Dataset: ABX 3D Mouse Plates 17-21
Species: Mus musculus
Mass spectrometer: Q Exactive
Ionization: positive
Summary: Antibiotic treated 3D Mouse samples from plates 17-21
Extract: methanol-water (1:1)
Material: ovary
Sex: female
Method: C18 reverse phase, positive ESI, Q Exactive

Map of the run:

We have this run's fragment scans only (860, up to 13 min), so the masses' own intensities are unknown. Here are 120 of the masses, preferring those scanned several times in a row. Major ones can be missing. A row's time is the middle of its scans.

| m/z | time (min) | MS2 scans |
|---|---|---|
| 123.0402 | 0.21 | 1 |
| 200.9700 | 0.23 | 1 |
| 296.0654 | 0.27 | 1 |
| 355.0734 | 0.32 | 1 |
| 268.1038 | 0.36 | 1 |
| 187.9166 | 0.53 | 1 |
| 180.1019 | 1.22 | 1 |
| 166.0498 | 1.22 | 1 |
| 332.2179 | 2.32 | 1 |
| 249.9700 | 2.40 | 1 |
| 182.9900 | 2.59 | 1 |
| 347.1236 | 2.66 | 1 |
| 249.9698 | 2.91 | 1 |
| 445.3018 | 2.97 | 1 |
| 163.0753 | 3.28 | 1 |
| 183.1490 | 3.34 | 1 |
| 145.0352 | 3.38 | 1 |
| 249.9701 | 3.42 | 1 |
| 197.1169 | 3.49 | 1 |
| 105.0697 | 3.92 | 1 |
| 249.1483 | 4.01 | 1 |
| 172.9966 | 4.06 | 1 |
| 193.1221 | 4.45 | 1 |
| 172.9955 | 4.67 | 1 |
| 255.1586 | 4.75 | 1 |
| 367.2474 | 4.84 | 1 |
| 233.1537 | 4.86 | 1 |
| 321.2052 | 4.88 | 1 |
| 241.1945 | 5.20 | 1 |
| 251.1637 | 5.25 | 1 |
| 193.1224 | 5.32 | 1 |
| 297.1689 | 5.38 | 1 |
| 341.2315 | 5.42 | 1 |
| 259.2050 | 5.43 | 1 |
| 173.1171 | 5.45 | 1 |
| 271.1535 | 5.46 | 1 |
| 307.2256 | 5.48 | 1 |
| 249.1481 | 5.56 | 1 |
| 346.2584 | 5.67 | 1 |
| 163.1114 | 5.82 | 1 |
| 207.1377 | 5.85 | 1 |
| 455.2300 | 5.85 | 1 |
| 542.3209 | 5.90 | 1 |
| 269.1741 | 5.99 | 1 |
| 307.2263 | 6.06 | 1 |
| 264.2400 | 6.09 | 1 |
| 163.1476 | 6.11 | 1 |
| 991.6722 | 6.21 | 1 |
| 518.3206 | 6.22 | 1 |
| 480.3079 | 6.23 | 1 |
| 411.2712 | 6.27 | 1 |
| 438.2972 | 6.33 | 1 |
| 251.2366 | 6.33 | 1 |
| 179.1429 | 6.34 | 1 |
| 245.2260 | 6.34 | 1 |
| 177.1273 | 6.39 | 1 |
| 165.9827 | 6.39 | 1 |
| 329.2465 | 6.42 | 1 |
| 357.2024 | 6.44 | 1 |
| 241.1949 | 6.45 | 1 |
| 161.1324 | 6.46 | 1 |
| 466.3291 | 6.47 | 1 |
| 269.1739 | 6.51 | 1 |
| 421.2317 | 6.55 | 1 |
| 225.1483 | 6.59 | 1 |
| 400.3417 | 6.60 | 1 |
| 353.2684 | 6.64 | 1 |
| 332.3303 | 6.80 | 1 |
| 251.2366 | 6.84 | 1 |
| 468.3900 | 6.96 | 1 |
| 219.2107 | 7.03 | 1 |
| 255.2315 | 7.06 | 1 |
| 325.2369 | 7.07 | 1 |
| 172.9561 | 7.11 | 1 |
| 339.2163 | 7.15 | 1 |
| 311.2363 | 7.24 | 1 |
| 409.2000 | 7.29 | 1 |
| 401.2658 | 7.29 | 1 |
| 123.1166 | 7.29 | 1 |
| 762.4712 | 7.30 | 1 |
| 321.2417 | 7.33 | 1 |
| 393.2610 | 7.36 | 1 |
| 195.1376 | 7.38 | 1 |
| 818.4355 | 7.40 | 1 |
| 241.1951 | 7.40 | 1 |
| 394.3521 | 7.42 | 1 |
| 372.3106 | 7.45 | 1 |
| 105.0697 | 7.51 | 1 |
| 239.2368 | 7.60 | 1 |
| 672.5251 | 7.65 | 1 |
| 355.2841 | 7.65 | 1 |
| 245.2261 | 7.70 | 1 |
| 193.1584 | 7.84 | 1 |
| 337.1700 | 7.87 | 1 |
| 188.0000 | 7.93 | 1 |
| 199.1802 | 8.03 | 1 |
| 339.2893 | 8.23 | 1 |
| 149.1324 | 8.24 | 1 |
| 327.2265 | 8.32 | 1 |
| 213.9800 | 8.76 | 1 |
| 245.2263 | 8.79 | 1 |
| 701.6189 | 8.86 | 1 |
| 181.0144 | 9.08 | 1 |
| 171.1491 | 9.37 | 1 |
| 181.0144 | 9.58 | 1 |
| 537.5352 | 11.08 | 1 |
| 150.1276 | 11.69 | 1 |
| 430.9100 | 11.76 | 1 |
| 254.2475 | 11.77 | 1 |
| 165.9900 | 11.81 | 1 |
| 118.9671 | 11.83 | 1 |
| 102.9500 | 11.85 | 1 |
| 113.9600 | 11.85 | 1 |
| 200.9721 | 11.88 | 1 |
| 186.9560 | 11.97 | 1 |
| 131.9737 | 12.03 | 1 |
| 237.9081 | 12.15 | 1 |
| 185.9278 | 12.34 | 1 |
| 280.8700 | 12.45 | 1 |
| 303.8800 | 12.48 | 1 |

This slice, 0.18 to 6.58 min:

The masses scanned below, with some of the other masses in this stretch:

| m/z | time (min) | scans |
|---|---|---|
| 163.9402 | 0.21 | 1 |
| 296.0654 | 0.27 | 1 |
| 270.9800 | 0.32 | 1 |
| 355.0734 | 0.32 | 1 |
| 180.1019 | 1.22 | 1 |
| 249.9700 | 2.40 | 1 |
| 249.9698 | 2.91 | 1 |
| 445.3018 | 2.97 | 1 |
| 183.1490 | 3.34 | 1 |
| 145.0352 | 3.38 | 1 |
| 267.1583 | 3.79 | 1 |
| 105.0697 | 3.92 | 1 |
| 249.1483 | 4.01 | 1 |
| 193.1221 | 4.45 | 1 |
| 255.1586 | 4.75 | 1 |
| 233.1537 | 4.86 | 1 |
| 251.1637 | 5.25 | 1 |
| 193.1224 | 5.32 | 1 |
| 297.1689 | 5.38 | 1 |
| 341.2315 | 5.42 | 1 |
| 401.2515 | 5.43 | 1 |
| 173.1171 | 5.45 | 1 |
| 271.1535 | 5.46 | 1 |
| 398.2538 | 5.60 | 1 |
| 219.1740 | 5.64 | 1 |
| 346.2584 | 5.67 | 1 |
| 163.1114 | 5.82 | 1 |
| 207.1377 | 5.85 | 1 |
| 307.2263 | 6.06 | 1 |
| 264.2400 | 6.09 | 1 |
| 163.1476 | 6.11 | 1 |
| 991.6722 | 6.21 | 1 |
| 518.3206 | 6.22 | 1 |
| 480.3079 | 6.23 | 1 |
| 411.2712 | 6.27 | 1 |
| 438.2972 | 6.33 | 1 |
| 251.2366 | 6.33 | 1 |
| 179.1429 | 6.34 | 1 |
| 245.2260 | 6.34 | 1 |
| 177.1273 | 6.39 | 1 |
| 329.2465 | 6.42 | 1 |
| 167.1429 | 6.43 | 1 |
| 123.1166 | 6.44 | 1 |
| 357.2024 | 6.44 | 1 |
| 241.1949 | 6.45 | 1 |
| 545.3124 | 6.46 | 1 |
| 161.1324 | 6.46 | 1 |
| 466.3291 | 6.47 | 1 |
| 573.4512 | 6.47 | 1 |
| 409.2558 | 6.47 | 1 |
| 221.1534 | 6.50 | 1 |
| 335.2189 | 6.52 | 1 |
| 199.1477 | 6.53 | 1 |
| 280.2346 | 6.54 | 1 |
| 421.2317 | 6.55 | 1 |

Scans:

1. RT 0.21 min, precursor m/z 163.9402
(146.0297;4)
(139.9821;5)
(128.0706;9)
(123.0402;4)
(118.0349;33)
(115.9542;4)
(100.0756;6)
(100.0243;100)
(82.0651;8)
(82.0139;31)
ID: Not annotated.

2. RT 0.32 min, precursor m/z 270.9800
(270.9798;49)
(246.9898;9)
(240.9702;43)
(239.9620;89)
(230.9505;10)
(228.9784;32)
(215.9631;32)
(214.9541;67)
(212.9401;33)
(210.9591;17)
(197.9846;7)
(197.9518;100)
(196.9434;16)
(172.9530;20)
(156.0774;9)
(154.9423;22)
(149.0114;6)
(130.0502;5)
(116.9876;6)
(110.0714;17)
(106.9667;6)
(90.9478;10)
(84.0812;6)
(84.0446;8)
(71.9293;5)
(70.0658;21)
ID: Reads as inorganic or metal-containing ion. Confidence 0.80.

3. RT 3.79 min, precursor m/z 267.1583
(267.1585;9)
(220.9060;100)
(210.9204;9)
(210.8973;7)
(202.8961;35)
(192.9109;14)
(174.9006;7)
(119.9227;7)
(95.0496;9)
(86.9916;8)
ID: Reads as inorganic or metal-containing ion. Confidence 0.80.

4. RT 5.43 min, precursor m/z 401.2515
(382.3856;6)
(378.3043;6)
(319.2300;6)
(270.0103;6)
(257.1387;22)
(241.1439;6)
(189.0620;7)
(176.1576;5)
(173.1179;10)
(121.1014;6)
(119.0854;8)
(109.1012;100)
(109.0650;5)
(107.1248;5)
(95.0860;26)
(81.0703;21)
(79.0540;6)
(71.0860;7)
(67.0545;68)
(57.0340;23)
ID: Likely formula C21H36O7 ([M+H]+, ion C21H37O7+). Confidence 0.75.
Fragment ions:
  m/z 257.1387 C13H21O5+
  m/z 241.1439 C13H21O4+
  m/z 173.1179 C9H17O3+
  m/z 121.1014 C9H13+
  m/z 119.0854 C9H11+
  m/z 109.1012 C8H13+
  m/z 109.0650 C7H9O+
  m/z 95.0860 C7H11+
  m/z 81.0703 C6H9+
  m/z 79.0540 C6H7+
  m/z 71.0860 C5H11+
  m/z 67.0545 C5H7+
  m/z 57.0340 C3H5O+

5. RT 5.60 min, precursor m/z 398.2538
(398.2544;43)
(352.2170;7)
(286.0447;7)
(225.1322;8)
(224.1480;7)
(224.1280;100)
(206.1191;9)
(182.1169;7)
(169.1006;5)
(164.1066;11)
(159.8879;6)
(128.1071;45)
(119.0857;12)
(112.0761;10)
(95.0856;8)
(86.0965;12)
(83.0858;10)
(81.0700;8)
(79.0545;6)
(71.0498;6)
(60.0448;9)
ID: Ranked ion formulas (unconfirmed): C21H36NO6+ 0.67. Under C21H36NO6+: fragments: 224.1480 C9H22NO5+, 224.1280 C12H18NO3+, 182.1169 C10H16NO2+, 169.1006 C13H13+, 164.1066 C10H14NO+, 119.0857 C9H11+, 95.0856 C7H11+, 83.0858 C6H11+, 81.0700 C6H9+, 79.0545 C6H7+, 71.0498 C4H7O+.

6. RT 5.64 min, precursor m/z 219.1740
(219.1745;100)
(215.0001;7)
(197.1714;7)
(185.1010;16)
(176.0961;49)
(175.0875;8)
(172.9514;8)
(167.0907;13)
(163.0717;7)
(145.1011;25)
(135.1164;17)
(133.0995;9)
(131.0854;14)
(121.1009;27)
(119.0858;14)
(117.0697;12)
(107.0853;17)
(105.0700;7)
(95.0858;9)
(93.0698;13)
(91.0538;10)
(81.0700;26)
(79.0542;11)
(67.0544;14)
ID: Ion formula C15H23O+; adduct and structure open. Confidence 0.99.
Fragment ions:
  m/z 219.1745 C15H23O+ precursor
  m/z 145.1011 C11H13+ (loss of C4H10O)
  m/z 135.1164 C10H15+ (loss of C5H8O)
  m/z 131.0854 C10H11+ (loss of C5H12O)
  m/z 121.1009 C9H13+ (loss of C6H10O)
  m/z 119.0858 C9H11+
  m/z 117.0697 C9H9+
  m/z 107.0853 C8H11+
  m/z 105.0700 C8H9+
  m/z 95.0858 C7H11+
  m/z 93.0698 C7H9+
  m/z 91.0538 C7H7+
  m/z 81.0700 C6H9+
  m/z 79.0542 C6H7+
  m/z 67.0544 C5H7+

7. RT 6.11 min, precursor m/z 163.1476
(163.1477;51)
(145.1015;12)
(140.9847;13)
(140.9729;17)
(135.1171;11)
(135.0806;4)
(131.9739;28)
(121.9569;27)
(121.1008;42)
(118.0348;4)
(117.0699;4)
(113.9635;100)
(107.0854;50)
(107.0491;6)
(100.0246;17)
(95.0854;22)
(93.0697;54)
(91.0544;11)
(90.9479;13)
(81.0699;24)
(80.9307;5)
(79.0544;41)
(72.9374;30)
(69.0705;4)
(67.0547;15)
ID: Best ion formula, uncertain: C12H19+. Confidence 0.75.
Fragment ions:
  m/z 163.1477 C12H19+ precursor
  m/z 135.1171 C10H15+ (loss of C2H4)
  m/z 121.1008 C9H13+ (loss of C3H6)
  m/z 107.0854 C8H11+ (loss of C4H8)
  m/z 95.0854 C7H11+ (loss of C5H8)
  m/z 93.0697 C7H9+ (loss of C5H10)
  m/z 91.0544 C7H7+ (loss of C5H12)
  m/z 81.0699 C6H9+ (loss of C6H10)
  m/z 79.0544 C6H7+ (loss of C6H12)
  m/z 69.0705 C5H9+ (loss of C7H10)
  m/z 67.0547 C5H7+ (loss of C7H12)

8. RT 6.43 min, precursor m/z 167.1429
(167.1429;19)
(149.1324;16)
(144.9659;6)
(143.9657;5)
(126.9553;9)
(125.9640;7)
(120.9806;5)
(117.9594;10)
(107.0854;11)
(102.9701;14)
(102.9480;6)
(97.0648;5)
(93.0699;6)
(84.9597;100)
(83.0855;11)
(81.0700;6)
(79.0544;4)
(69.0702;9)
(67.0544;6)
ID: Ion formula C11H19O+; adduct and structure open. Much of the strong signal is not assigned to this ion.

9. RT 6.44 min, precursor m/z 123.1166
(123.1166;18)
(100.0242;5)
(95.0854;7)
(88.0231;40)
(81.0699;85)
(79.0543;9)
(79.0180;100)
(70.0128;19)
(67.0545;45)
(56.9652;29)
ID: Best ion formula, uncertain: C9H15+. Possibly formed in the source. Much of the strong signal is not assigned to this ion.

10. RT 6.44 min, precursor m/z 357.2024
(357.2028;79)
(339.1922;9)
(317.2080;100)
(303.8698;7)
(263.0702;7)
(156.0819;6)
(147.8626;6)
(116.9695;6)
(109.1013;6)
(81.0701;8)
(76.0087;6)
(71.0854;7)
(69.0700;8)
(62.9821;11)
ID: Likely formula C20H30O4 ([M+Na]+, ion C20H30NaO4+). Confidence 0.85.
Fragment ions:
  m/z 357.2028 C20H30NaO4+ precursor
  m/z 339.1922 C20H28NaO3+ (loss of H2O)
  m/z 109.1013 C8H13+
  m/z 81.0701 C6H9+
  m/z 71.0854 C5H11+
  m/z 69.0700 C5H9+

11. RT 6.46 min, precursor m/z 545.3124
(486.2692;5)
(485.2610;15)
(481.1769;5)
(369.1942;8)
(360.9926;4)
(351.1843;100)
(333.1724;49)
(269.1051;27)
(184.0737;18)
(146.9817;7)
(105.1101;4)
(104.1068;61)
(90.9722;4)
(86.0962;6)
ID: Low-mass fragments fit 104.1068 C5H14NO+, 86.0962 C5H12N+. Commonly read as 104.1068 (choline), though other structures fit.

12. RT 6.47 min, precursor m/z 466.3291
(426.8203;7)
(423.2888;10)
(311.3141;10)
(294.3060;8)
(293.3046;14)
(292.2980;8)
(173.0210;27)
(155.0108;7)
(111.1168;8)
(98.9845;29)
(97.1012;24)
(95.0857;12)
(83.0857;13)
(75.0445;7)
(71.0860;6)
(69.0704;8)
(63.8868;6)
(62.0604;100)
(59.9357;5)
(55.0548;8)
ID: Likely formula C23H48NO6P ([M+H]+, ion C23H49NO6P+). Confidence 0.97.
Fragment ions:
  m/z 173.0210 C3H10O6P+
  m/z 155.0108 C3H8O5P+
  m/z 111.1168 C8H15+
  m/z 98.9845 H4O4P+
  m/z 97.1012 C7H13+
  m/z 95.0857 C7H11+
  m/z 83.0857 C6H11+
  m/z 75.0445 C3H7O2+
  m/z 71.0860 C5H11+
  m/z 69.0704 C5H9+
  m/z 62.0604 C2H8NO+
  m/z 55.0548 C4H7+

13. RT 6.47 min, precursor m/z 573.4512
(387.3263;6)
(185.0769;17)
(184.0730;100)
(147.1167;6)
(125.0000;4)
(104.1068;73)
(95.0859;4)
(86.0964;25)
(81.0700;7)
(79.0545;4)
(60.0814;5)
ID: Low-mass fragments fit 147.1167 C11H15+, 104.1068 C5H14NO+, 86.0964 C5H12N+, 81.0700 C6H9+. Commonly read as 104.1068 (choline), though other structures fit.

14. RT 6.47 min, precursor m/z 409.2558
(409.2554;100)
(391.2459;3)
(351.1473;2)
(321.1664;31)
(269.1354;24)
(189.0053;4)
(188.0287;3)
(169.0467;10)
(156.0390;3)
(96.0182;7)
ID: Likely formula C21H38O6 ([M+Na]+, ion C21H38NaO6+). Confidence 0.77.
Fragment ions:
  m/z 409.2554 C21H38NaO6+ precursor
  m/z 391.2459 C21H36NaO5+ (loss of H2O)
  m/z 321.1664 C16H26NaO5+ (loss of C5H12O)
  m/z 269.1354 C12H22NaO5+
  m/z 169.0467 C6H10NaO4+

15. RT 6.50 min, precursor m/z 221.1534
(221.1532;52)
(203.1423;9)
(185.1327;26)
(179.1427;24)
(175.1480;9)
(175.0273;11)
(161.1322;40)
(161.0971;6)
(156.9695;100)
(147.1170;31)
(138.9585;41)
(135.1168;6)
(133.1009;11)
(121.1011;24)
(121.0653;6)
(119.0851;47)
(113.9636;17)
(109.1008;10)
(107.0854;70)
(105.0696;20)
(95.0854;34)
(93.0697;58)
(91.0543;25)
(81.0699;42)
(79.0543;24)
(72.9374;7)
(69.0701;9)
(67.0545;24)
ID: Ion formula C14H21O2+; adduct and structure open. Confidence 1.00.
Fragment ions:
  m/z 221.1532 C14H21O2+ precursor
  m/z 203.1423 C14H19O+ (loss of H2O)
  m/z 185.1327 C14H17+ (loss of 2 H2O)
  m/z 179.1427 C12H19O+ (loss of C2H2O)
  m/z 175.1480 C13H19+ (loss of CH2O2)
  m/z 161.1322 C12H17+ (loss of C2H4O2)
  m/z 147.1170 C11H15+ (loss of C3H6O2)
  m/z 135.1168 C10H15+ (loss of C4H6O2)
  m/z 133.1009 C10H13+ (loss of C4H8O2)
  m/z 121.1011 C9H13+
  m/z 121.0653 C8H9O+
  m/z 119.0851 C9H11+
  m/z 109.1008 C8H13+
  m/z 107.0854 C8H11+
  m/z 105.0696 C8H9+
  m/z 95.0854 C7H11+
  m/z 93.0697 C7H9+
  m/z 91.0543 C7H7+
  m/z 81.0699 C6H9+
  m/z 79.0543 C6H7+
  m/z 69.0701 C5H9+
  m/z 67.0545 C5H7+

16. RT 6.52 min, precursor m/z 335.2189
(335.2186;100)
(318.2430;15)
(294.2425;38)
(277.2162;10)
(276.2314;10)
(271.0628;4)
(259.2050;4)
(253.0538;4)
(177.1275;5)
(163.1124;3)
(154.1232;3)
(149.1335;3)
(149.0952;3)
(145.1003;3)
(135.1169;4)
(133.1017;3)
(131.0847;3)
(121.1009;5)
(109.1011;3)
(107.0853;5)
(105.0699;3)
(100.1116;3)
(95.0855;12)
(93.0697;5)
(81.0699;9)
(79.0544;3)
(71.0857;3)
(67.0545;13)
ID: Best ion formula, uncertain: C18H32NaO4+. Confidence 0.69.
Fragment ions:
  m/z 335.2186 C18H32NaO4+ precursor
  m/z 277.2162 C18H29O2+
  m/z 259.2050 C18H27O+
  m/z 177.1275 C12H17O+
  m/z 163.1124 C11H15O+
  m/z 149.0952 C10H13O+
  m/z 145.1003 C11H13+
  m/z 135.1169 C10H15+
  m/z 133.1017 C10H13+
  m/z 131.0847 C10H11+
  m/z 121.1009 C9H13+
  m/z 109.1011 C8H13+
  m/z 107.0853 C8H11+
  m/z 105.0699 C8H9+
  m/z 95.0855 C7H11+
  m/z 93.0697 C7H9+
  m/z 81.0699 C6H9+
  m/z 79.0544 C6H7+
  m/z 71.0857 C5H11+
  m/z 67.0545 C5H7+

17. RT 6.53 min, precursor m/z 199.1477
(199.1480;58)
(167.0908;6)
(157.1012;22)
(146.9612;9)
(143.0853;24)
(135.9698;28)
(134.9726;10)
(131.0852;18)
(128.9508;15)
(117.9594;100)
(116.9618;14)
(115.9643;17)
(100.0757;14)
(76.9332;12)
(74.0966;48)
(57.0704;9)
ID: Ion formula C15H19+; adduct and structure open. This scan alone may not settle the call. Much of the strong signal is not assigned to this ion.

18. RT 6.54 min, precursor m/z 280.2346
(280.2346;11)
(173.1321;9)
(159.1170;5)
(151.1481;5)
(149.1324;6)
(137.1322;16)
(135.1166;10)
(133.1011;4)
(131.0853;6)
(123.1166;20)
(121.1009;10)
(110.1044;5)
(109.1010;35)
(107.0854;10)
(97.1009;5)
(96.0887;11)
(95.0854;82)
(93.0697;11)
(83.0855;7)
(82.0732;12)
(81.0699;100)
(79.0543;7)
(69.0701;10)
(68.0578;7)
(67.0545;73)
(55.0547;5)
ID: Ion formula C18H31O2+; adduct and structure open. The selected precursor is its M+1 isotope peak. Confidence 0.97.

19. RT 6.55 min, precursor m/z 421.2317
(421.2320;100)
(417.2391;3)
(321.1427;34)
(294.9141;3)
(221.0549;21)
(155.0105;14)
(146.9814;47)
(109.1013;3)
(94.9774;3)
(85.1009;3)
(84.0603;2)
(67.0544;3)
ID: Likely Tri(butoxyethyl)phosphate, CCCCOCCOP(=O)(OCCOCCCC)OCCOCCCC (C18H39O7P, [M+Na]+). Confidence 0.82.
Chance of each structure for C18H39O7P [M+Na]+:
  Tri(butoxyethyl)phosphate, CCCCOCCOP(=O)(OCCOCCCC)OCCOCCCC: 82%
  tris[2-(2-methylpropoxy)ethyl] phosphate, CC(C)COCCOP(=O)(OCCOCC(C)C)OCCOCC(C)C: 3%
  not listed: 15%
Fragment ions:
  m/z 421.2320 C18H39NaO7P+ precursor
  m/z 321.1427 C12H27NaO6P+
  m/z 221.0549 C6H15NaO5P+
  m/z 146.9814 C2H5NaO4P+
  m/z 109.1013 C8H13+
  m/z 85.1009 C6H13+
  m/z 67.0544 C5H7+

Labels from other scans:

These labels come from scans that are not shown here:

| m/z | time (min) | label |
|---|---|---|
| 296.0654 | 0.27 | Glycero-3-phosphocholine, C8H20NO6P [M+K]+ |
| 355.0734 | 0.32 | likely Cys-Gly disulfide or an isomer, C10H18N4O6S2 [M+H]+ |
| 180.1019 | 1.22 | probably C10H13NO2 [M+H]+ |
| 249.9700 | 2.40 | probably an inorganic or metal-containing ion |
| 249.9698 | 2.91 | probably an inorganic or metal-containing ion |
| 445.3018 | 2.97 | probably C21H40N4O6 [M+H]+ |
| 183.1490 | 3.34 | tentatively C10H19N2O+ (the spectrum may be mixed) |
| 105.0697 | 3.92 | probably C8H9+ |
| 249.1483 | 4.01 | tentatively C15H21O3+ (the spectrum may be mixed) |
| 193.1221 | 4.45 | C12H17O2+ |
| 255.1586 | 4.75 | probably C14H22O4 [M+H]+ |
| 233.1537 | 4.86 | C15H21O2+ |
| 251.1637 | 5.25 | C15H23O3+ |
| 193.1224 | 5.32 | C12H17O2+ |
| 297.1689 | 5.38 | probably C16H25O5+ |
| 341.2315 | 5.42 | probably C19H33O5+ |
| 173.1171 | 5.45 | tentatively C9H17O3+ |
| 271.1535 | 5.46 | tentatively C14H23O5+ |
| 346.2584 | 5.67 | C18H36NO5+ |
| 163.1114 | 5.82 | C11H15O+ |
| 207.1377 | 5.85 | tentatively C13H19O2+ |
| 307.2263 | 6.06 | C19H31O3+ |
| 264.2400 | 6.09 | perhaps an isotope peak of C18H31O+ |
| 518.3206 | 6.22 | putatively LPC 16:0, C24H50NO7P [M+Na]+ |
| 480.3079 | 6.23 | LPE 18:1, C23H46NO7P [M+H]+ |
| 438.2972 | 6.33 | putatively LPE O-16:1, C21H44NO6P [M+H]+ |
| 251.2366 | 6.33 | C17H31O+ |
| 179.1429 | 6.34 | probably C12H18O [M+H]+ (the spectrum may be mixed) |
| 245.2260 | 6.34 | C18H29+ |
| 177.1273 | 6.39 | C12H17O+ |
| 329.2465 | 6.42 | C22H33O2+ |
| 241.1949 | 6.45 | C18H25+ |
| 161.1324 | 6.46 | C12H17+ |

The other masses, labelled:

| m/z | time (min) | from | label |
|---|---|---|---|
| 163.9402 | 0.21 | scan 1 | unlabelled |
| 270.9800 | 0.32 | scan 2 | probably an inorganic or metal-containing ion |
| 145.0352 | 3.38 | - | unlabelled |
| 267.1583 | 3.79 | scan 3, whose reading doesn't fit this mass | unlabelled |
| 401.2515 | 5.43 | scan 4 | probably C21H36O7 [M+H]+ |
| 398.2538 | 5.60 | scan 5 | unlabelled |
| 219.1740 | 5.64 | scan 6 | C15H23O+ |
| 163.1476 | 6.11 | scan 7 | tentatively C12H19+ |
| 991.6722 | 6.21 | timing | probably [2M+H]+ of the molecule that gives 518.3206 (putatively LPC 16:0) |
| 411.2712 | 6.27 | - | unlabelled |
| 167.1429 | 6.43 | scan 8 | probably C11H19O+ (the spectrum may be mixed) |
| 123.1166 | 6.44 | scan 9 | tentatively C9H15+ (the spectrum may be mixed) |
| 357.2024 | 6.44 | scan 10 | probably C20H30O4 [M+Na]+ |
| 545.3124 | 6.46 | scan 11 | unlabelled |
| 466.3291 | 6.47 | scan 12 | probably C23H48NO6P [M+H]+ |
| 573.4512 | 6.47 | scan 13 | unlabelled |
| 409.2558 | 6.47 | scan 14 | probably C21H38O6 [M+Na]+ |
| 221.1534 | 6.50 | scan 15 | C14H21O2+ |
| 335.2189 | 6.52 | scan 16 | tentatively C18H32NaO4+ |
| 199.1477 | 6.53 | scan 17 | probably C15H19+ (the spectrum may be mixed) |
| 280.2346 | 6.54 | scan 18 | perhaps an isotope peak of C18H31O2+ |
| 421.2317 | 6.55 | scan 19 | likely Tri(butoxyethyl)phosphate, C18H39O7P [M+Na]+, usually a lab contaminant |

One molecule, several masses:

- At 6.22 min, 2 masses probably come from one molecule, putatively LPC 16:0 (C24H50NO7P): 518.3206 [M+Na]+ and 991.6722 [2M+H]+.